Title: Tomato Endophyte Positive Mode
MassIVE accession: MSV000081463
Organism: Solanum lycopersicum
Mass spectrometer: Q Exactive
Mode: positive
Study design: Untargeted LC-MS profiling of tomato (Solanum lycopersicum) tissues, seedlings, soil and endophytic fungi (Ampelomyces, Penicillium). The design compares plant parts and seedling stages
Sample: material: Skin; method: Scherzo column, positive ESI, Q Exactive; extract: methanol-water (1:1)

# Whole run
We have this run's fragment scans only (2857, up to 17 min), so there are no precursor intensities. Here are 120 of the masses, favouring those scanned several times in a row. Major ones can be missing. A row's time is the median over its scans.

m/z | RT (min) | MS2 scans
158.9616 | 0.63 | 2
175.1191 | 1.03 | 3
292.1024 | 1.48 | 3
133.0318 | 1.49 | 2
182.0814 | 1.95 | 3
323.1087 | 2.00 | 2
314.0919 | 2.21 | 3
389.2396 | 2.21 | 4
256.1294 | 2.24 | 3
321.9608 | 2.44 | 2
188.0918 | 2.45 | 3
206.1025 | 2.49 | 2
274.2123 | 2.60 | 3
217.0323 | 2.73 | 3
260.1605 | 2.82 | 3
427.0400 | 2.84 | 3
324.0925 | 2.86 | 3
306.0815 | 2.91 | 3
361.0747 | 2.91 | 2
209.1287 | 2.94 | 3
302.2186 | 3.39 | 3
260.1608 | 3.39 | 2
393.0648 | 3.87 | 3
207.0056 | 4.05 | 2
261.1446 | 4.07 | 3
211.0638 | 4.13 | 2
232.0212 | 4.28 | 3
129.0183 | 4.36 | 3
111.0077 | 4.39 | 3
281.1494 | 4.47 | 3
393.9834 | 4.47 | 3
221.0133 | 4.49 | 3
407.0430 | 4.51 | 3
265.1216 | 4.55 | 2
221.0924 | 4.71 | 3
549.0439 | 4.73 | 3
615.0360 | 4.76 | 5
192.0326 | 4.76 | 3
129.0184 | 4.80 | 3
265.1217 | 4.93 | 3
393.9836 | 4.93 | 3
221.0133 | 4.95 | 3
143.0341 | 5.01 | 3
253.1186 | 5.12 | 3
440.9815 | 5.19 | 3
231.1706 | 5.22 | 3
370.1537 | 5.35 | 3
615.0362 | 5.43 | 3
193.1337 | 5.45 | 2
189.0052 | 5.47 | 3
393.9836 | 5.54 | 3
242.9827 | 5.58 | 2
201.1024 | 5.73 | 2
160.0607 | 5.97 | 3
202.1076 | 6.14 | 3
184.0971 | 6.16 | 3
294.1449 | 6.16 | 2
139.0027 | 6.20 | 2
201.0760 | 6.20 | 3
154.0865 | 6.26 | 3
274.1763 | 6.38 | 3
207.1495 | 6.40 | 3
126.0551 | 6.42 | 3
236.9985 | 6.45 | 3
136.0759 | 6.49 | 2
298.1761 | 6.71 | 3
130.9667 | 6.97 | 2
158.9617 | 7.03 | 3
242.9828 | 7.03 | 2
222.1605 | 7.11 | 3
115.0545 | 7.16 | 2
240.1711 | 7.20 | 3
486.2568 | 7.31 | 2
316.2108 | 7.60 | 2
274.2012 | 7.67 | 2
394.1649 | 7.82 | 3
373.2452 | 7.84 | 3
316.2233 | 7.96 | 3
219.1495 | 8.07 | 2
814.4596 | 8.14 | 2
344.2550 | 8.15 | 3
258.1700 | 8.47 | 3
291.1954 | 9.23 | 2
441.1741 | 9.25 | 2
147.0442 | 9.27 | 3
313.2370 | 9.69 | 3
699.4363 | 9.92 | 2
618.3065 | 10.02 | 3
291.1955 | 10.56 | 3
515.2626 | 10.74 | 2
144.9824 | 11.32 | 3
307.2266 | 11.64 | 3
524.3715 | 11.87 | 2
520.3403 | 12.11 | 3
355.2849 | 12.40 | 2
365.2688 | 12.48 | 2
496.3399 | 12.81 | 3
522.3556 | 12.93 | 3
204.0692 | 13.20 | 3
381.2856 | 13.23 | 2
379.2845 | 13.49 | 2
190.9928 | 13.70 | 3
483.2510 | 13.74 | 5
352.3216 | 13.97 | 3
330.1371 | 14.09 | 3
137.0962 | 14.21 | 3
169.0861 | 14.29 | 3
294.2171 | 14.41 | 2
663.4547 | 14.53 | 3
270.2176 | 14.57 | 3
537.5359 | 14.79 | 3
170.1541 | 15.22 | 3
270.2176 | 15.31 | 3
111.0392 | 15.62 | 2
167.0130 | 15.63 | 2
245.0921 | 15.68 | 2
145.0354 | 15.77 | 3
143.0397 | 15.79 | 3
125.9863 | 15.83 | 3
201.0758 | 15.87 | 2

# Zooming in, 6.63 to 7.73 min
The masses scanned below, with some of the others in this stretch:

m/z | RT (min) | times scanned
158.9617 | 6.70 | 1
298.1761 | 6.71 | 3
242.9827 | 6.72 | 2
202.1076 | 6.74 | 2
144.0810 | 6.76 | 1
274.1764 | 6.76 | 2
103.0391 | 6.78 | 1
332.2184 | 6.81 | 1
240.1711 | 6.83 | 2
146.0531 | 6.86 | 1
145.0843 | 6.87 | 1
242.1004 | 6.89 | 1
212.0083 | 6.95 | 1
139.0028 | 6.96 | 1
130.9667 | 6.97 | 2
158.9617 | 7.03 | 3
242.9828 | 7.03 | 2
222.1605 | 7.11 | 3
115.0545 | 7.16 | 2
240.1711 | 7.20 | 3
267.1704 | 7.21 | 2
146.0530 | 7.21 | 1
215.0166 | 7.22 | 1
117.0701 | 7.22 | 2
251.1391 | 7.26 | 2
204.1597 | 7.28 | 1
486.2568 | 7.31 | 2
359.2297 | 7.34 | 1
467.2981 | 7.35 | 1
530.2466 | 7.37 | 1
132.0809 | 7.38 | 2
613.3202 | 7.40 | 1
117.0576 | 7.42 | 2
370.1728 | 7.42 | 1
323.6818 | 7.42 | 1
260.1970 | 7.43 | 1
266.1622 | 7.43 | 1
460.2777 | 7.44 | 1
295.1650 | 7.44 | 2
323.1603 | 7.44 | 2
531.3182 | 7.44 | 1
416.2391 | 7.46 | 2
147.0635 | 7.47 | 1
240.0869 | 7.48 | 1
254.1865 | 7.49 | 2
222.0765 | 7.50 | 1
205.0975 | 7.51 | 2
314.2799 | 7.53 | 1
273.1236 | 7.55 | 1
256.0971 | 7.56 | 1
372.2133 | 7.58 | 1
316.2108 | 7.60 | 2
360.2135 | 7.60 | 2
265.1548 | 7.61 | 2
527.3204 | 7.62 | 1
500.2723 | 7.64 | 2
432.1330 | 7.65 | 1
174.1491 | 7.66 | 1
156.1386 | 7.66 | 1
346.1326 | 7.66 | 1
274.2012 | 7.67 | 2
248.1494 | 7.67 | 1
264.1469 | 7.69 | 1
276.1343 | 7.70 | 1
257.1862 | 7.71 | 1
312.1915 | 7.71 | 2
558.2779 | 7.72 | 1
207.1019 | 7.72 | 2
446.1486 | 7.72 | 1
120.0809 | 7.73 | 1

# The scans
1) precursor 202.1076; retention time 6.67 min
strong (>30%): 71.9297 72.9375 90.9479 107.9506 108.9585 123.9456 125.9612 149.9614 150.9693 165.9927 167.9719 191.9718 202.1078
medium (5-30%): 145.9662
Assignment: Tentative composition C9H16NO4+. Some main peaks are unassigned, so the spectrum may be mixed.

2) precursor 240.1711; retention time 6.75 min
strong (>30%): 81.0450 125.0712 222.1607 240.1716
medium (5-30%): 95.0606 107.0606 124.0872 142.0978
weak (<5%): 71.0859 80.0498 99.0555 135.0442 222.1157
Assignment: [M+H]+ of C12H21N3O2, probably CCCCCC(=O)NC(CO)Cc1cnc[nH]1. (p = 0.73).
Candidates for C12H21N3O2 [M+H]+, with the chance of each: CCCCCC(=O)NC(CO)Cc1cnc[nH]1 0.73; not listed 0.27
Fragment ions: 81.0450: C4H5N2+ (*Cc1cnc[nH]1); 95.0606: C5H7N2+; 107.0606: C6H7N2+; 124.0872: C6H10N3+; 125.0712: C6H9N2O+ (*C(CO)Cc1cnc[nH]1); 142.0978: C6H12N3O+ (*NC(CO)Cc1cnc[nH]1); 222.1607: C12H20N3O+; 240.1716: C12H22N3O2+ precursor

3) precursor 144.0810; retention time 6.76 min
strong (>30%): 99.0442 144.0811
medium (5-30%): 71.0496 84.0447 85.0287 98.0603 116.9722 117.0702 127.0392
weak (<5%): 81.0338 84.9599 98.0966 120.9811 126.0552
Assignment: Tentative composition C10H10N+.

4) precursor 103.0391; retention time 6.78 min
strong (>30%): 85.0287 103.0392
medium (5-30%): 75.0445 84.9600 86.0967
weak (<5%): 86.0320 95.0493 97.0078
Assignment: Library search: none. No formula scored well. Precursor loses H2O to 85.0287, CO to 75.0445. By mass alone: 85.0287 C4H5O2+, 75.0445 C3H7O2+.

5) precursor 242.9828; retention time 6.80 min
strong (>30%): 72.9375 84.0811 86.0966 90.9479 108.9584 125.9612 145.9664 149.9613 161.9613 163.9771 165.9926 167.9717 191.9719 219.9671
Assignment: Reads as inorganic or metal-containing ion. (p = 0.80)

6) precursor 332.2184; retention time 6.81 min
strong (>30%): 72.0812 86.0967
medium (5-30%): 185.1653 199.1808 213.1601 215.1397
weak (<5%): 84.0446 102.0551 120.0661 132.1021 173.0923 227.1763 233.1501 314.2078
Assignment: C15H30N3O5+; most likely C15H29N3O5 as [M+H]+. No structure assigned. (p = 0.99). Likely class: Polypeptides.
Candidates for C15H29N3O5 [M+H]+, with the chance of each: Ile-Ile-Ser, CCC(C)C(N)C(=O)NC(C(=O)NC(CO)C(=O)O)C(C)CC 0.09; Ile-Leu-Ser, CCC(C)C(N)C(=O)NC(CC(C)C)C(=O)NC(CO)C(=O)O 0.08; Leu-Ile-Ser, CCC(C)C(NC(=O)C(N)CC(C)C)C(=O)NC(CO)C(=O)O 0.07; Leu-Leu-Ser, CC(C)CC(N)C(=O)NC(CC(C)C)C(=O)NC(CO)C(=O)O 0.05; not listed 0.71
Fragment ions: 72.0812: C4H10N+; 86.0967: C5H12N+; 185.1653: C10H21N2O+; 199.1808: C11H23N2O+; 213.1601: C11H21N2O2+; 215.1397: C10H19N2O3+; 227.1763: C12H23N2O2+

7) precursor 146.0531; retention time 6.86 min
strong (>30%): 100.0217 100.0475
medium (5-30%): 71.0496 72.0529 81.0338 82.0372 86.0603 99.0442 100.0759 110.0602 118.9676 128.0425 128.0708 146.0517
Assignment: Composition C6H9O4+; not identified further. The selected precursor is its M+1 isotope peak.

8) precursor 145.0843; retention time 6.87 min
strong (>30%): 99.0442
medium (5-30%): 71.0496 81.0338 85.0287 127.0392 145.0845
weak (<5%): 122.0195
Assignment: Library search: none. No formula scored well. By mass alone: 99.0442 C5H7O2+, 85.0287 C4H5O2+, 71.0496 C4H7O+.

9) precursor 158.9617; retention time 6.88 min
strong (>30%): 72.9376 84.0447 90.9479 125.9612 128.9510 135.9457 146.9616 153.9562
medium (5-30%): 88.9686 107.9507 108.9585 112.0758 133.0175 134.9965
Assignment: Reads as salt cluster ion. (p = 0.80)

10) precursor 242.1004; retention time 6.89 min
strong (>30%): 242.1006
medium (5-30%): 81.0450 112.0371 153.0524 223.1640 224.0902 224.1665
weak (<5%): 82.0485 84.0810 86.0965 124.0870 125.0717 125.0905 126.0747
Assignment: Composition C9H17NNaO5+; not identified further. A better scan would help confirm this.

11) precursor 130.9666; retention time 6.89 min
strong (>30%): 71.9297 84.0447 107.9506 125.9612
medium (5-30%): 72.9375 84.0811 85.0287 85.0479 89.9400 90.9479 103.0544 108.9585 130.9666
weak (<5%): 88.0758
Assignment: Reads as inorganic or metal-containing ion. (p = 0.80)

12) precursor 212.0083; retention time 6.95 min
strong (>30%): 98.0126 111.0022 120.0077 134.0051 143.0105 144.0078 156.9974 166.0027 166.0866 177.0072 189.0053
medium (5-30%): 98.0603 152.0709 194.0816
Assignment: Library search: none. No formula scored well. Precursor loses CH2O2 to 166.0027.

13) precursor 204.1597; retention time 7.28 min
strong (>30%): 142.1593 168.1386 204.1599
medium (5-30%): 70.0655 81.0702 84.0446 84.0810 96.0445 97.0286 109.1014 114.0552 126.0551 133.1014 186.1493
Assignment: Composition C10H22NO3+; not identified further. (p = 0.99).
Fragment ions: 70.0655: C4H8N+; 81.0702: C6H9+; 84.0446: C4H6NO+; 84.0810: C5H10N+; 96.0445: C5H6NO+; 97.0286: C5H5O2+; 109.1014: C8H13+; 133.1014: C10H13+; 142.1593: C9H20N+; 168.1386: C10H18NO+; 186.1493: C10H20NO2+; 204.1599: C10H22NO3+ precursor

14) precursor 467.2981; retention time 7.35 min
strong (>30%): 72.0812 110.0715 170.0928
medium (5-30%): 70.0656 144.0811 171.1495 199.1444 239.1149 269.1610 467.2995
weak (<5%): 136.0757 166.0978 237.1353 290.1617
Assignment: C22H39N6O5+; most likely C22H38N6O5 as [M+H]+. No structure assigned. (p = 0.94).
Candidates for C22H38N6O5 [M+H]+, with the chance of each: COC(=O)C(Cc1cnc[nH]1)NC(=O)C(NC(=O)C(NC(=O)C(N)C(C)C)C(C)C)C(C)C (in silico) 0.15; not listed 0.85
Fragment ions: 70.0656: C4H8N+; 72.0812: C4H10N+; 110.0715: C5H8N3+; 144.0811: C10H10N+; 170.0928: C7H12N3O2+; 171.1495: C9H19N2O+; 199.1444: C10H19N2O2+; 239.1149: C10H15N4O3+; 269.1610: C12H21N4O3+; 467.2995: C22H39N6O5+ precursor

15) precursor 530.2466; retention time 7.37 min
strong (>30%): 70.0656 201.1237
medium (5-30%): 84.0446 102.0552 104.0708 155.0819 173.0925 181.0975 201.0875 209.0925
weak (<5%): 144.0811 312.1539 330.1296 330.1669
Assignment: C22H36N5O10+; most likely C22H35N5O10 as [M+H]+. No structure assigned. (p = 0.97). Likely class: Polypeptides.
Fragment ions: 70.0656: C4H8N+; 84.0446: C4H6NO+; 102.0552: C4H8NO2+; 104.0708: C4H10NO2+; 155.0819: C7H11N2O2+; 173.0925: C7H13N2O3+; 181.0975: C9H13N2O2+; 201.0875: C8H13N2O4+; 201.1237: C9H17N2O3+; 209.0925: C10H13N2O3+

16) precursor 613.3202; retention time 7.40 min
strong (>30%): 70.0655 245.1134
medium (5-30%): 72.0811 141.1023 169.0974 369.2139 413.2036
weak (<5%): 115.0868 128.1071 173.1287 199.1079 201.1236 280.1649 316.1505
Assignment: C27H45N6O10+; most likely C27H44N6O10 as [M+H]+. No structure assigned. (p = 0.95).
Candidates for C27H44N6O10 [M+H]+, with the chance of each: CC(NC(=O)C1CCCN1C(=O)C(NC(=O)C(N)C(C)C)C(C)O)C(=O)N1CCCC1C(=O)NC(CCC(=O)O)C(=O)O (in silico) 0.10; not listed 0.90
Fragment ions: 70.0655: C4H8N+; 72.0811: C4H10N+; 141.1023: C7H13N2O+; 169.0974: C8H13N2O2+; 173.1287: C8H17N2O2+; 201.1236: C9H17N2O3+; 245.1134: C10H17N2O5+; 413.2036: C18H29N4O7+

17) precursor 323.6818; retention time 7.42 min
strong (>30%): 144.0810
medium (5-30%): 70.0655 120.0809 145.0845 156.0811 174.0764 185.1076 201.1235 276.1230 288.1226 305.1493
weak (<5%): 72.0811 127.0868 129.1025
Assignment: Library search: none. No formula scored well. By mass alone: 120.0809 C8H10N+, 70.0655 C4H8N+.

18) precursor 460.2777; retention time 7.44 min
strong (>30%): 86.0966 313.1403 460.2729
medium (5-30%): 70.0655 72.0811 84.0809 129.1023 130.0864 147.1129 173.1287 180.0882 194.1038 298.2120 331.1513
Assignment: C20H38N5O7+; most likely C20H37N5O7 as [M+H]+. No structure assigned. (p = 0.92).
Fragment ions: 70.0655: C4H8N+; 72.0811: C4H10N+; 84.0809: C5H10N+; 86.0966: C5H12N+; 129.1023: C6H13N2O+; 130.0864: C6H12NO2+; 147.1129: C6H15N2O2+; 173.1287: C8H17N2O2+; 180.0882: C7H10N5O+; 194.1038: C8H12N5O+; 298.2120: C15H28N3O3+; 313.1403: C14H21N2O6+; 331.1513: C14H23N2O7+; 460.2729: C20H38N5O7+ precursor

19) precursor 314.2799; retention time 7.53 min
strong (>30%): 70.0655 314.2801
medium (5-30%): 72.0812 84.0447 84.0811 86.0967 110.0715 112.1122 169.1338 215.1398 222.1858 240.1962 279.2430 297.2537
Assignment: C17H36N3O2+; most likely C17H35N3O2 as [M+H]+. No structure assigned. (p = 0.78).
Fragment ions: 70.0655: C4H8N+; 72.0812: C4H10N+; 84.0447: C4H6NO+; 84.0811: C5H10N+; 86.0967: C5H12N+; 110.0715: C5H8N3+; 112.1122: C7H14N+; 169.1338: C9H17N2O+; 222.1858: C14H24NO+; 240.1962: C14H26NO2+; 279.2430: C17H31N2O+; 297.2537: C17H33N2O2+; 314.2801: C17H36N3O2+ precursor

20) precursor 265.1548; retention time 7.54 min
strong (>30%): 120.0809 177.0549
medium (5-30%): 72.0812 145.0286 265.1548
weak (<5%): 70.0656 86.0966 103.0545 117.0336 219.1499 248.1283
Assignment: Tentative: Phenylalanylvaline (C14H20N2O3, [M+H]+), c1ccccc1CC(N)C(=O)NC(C(=O)O)C(C)C, or a close isomer.
Fragment ions: 70.0656: C4H8N+; 72.0812: C4H10N+; 86.0966: C5H12N+; 103.0545: C8H7+; 120.0809: C8H10N+; 219.1499: C13H19N2O+; 265.1548: C14H21N2O3+ precursor

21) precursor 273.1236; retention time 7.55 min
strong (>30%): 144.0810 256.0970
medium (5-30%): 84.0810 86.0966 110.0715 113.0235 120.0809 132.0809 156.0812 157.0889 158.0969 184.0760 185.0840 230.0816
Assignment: C15H17N2O3+; most likely C15H16N2O3 as [M+H]+. No structure assigned. (p = 0.96).
Fragment ions: 84.0810: C5H10N+; 86.0966: C5H12N+; 113.0235: C5H5O3+; 120.0809: C8H10N+; 132.0809: C9H10N+; 144.0810: C10H10N+; 156.0812: C11H10N+; 158.0969: C11H12N+; 184.0760: C12H10NO+; 230.0816: C13H12NO3+; 256.0970: C15H14NO3+

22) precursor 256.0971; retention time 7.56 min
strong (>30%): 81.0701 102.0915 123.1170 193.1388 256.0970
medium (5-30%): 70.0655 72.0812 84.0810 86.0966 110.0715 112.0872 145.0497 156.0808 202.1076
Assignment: Elutes with scan 21, and the two masses fit one molecule, C15H16N2O3, as [M+H]+ there and [M+H-NH3]+ here. So this ion is probably C15H14NO3+.

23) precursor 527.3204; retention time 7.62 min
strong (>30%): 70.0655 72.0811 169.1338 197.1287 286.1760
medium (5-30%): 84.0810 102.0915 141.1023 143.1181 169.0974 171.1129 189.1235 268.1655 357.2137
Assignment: C24H43N6O7+; most likely C24H42N6O7 as [M+H]+. No structure assigned. (p = 0.92). Likely class: Polypeptides.
Fragment ions: 70.0655: C4H8N+; 72.0811: C4H10N+; 84.0810: C5H10N+; 102.0915: C5H12NO+; 141.1023: C7H13N2O+; 143.1181: C7H15N2O+; 169.0974: C8H13N2O2+; 169.1338: C9H17N2O+; 171.1129: C8H15N2O2+; 189.1235: C8H17N2O3+; 197.1287: C10H17N2O2+; 268.1655: C13H22N3O3+; 286.1760: C13H24N3O4+; 357.2137: C16H29N4O5+

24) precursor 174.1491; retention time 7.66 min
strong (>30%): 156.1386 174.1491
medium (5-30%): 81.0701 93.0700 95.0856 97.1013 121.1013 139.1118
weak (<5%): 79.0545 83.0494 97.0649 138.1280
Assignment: Tentatively 9-aminononanoic acid, NCCCCCCCCC(=O)O (C9H19NO2, [M+H]+). (p = 0.66).
Candidates for C9H19NO2 [M+H]+, with the chance of each: 9-aminononanoic acid, NCCCCCCCCC(=O)O 0.66; not listed 0.34
Fragment ions: 79.0545: C6H7+; 81.0701: C6H9+; 93.0700: C7H9+; 95.0856: C7H11+; 97.1013: C7H13+; 121.1013: C9H13+; 139.1118: C9H15O+; 156.1386: C9H18NO+; 174.1491: C9H20NO2+ precursor

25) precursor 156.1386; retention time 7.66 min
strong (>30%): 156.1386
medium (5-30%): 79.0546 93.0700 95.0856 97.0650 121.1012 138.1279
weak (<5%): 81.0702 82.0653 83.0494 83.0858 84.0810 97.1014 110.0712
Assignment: Comes out with scan 24, and together they fit one molecule, C9H19NO2, as [M+H]+ there and [M+H-H2O]+ here. That would make the ion C9H18NO+.
Fragment ions: 79.0546: C6H7+; 81.0702: C6H9+; 82.0653: C5H8N+; 83.0494: C5H7O+; 83.0858: C6H11+; 84.0810: C5H10N+; 93.0700: C7H9+; 95.0856: C7H11+; 97.0650: C6H9O+; 97.1014: C7H13+; 121.1012: C9H13+; 138.1279: C9H16N+; 156.1386: C9H18NO+ precursor

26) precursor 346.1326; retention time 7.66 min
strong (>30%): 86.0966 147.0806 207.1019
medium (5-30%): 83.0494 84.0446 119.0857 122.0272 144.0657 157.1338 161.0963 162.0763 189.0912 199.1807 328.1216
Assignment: C15H24NO6S+; most likely C15H23NO6S as [M+H]+. No structure assigned. A better scan would help confirm this. (p = 0.82).
Fragment ions: 83.0494: C5H7O+; 84.0446: C4H6NO+; 86.0966: C5H12N+; 119.0857: C9H11+; 122.0272: C3H8NO2S+; 144.0657: C6H10NO3+; 147.0806: C10H11O+; 161.0963: C11H13O+; 162.0763: C6H12NO4+; 189.0912: C12H13O2+; 207.1019: C12H15O3+; 328.1216: C15H22NO5S+

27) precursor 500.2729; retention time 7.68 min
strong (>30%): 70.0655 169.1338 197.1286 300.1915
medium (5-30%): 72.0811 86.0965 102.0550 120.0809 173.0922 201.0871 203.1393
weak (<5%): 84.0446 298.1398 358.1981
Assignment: C22H38N5O8+; most likely C22H37N5O8 as [M+H]+. No structure assigned. (p = 0.78). Likely class: Polypeptides.
Fragment ions: 70.0655: C4H8N+; 72.0811: C4H10N+; 84.0446: C4H6NO+; 86.0965: C5H12N+; 102.0550: C4H8NO2+; 120.0809: C8H10N+; 169.1338: C9H17N2O+; 173.0922: C7H13N2O3+; 197.1286: C10H17N2O2+; 201.0871: C8H13N2O4+; 203.1393: C9H19N2O3+; 298.1398: C13H20N3O5+; 300.1915: C14H26N3O4+; 358.1981: C16H28N3O6+

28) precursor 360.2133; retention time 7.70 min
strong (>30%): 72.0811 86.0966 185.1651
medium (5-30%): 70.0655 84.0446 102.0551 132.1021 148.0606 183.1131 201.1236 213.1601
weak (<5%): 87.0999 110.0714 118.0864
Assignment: C16H30N3O6+; most likely C16H29N3O6 as [M+H]+. No structure assigned. (p = 0.95).
Candidates for C16H29N3O6 [M+H]+, with the chance of each: Val-Glu-Ile, CCC(C)C(NC(=O)C(CCC(=O)O)NC(=O)C(N)C(C)C)C(=O)O 0.07; Glu-Val-Ile, CCC(C)C(NC(=O)C(NC(=O)C(N)CCC(=O)O)C(C)C)C(=O)O 0.03; not listed 0.90
Fragment ions: 70.0655: C4H8N+; 72.0811: C4H10N+; 84.0446: C4H6NO+; 86.0966: C5H12N+; 102.0551: C4H8NO2+; 118.0864: C5H12NO2+; 132.1021: C6H14NO2+; 148.0606: C5H10NO4+; 183.1131: C9H15N2O2+; 185.1651: C10H21N2O+; 201.1236: C9H17N2O3+; 213.1601: C11H21N2O2+

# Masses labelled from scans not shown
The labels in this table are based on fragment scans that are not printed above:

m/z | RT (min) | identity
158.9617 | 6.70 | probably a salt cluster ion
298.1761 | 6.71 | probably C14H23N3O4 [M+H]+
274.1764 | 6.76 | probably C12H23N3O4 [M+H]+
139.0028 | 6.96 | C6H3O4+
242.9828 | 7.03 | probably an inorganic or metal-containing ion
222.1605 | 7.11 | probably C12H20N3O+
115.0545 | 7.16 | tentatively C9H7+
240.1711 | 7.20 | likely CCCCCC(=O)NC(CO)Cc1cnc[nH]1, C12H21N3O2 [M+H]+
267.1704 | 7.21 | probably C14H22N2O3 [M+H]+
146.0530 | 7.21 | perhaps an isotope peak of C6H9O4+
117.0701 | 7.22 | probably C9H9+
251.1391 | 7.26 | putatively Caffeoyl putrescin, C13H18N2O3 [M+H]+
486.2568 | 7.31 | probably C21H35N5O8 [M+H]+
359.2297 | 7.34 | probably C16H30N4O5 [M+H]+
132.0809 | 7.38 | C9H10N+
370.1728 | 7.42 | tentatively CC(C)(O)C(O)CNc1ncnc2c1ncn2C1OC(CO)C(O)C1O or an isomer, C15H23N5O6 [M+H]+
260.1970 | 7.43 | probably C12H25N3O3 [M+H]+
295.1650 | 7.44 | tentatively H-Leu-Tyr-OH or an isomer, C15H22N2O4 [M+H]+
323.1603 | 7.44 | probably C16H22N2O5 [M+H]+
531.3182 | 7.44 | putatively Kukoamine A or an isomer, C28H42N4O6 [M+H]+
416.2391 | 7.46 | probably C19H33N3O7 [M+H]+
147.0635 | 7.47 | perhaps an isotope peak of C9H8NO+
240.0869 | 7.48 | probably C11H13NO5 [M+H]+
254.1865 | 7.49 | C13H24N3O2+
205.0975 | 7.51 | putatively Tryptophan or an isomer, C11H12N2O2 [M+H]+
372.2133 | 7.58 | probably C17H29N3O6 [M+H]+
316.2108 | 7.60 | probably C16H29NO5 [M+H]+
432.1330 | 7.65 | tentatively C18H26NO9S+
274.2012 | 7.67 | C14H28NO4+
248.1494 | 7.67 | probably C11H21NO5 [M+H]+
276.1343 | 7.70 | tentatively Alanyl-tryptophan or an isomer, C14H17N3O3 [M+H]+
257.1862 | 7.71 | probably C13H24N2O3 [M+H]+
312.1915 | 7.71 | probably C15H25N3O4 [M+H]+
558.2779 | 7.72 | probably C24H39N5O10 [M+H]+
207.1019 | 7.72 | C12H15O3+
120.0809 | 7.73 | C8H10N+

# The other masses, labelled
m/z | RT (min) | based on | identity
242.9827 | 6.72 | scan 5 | probably an inorganic or metal-containing ion
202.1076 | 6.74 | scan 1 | tentatively C9H16NO4+ (the spectrum may be mixed)
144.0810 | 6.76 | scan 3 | tentatively C10H10N+
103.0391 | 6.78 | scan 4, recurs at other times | no label (perhaps background, or a peak's tail)
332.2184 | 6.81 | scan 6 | probably C15H29N3O5 [M+H]+
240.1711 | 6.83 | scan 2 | likely CCCCCC(=O)NC(CO)Cc1cnc[nH]1, C12H21N3O2 [M+H]+
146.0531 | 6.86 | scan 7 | perhaps an isotope peak of C6H9O4+
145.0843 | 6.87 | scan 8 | no label
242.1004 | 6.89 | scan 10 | probably C9H17NNaO5+
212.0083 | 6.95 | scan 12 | no label
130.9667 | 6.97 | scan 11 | probably an inorganic or metal-containing ion
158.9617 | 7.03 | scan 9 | probably a salt cluster ion
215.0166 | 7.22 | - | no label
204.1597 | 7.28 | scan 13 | C10H22NO3+
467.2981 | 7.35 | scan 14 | probably C22H38N6O5 [M+H]+
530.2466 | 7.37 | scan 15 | probably C22H35N5O10 [M+H]+
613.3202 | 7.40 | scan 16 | probably C27H44N6O10 [M+H]+
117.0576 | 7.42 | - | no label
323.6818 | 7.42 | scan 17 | no label
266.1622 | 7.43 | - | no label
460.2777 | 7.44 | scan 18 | probably C20H37N5O7 [M+H]+
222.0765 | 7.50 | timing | probably [M+H-H2O]+ of the molecule that gives 240.0869 (C11H13NO5)
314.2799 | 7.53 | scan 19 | probably C17H35N3O2 [M+H]+
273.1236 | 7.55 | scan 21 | probably C15H16N2O3 [M+H]+
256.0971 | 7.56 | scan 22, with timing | probably [M+H-NH3]+ of the molecule that gives 273.1236 (C15H16N2O3)
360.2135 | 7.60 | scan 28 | probably C16H29N3O6 [M+H]+
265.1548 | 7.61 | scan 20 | tentatively Phenylalanylvaline or an isomer, C14H20N2O3 [M+H]+
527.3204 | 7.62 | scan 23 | probably C24H42N6O7 [M+H]+
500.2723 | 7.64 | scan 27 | probably C22H37N5O8 [M+H]+
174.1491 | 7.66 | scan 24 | tentatively 9-aminononanoic acid, C9H19NO2 [M+H]+
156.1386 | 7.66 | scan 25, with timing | probably [M+H-H2O]+ of the molecule that gives 174.1491 (tentatively 9-aminononanoic acid)
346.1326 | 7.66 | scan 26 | probably C15H23NO6S [M+H]+
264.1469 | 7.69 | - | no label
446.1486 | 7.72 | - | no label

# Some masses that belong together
- At 7.48 min, 2 masses probably come from one molecule, C11H13NO5: 240.0869 [M+H]+ and 222.0765 [M+H-H2O]+.
- At 7.55 min, 2 masses probably come from one molecule, C15H16N2O3: 273.1236 [M+H]+ and 256.0971 [M+H-NH3]+.
- At 7.66 min, 2 masses probably come from one molecule, tentatively 9-aminononanoic acid (C9H19NO2): 174.1491 [M+H]+ and 156.1386 [M+H-H2O]+.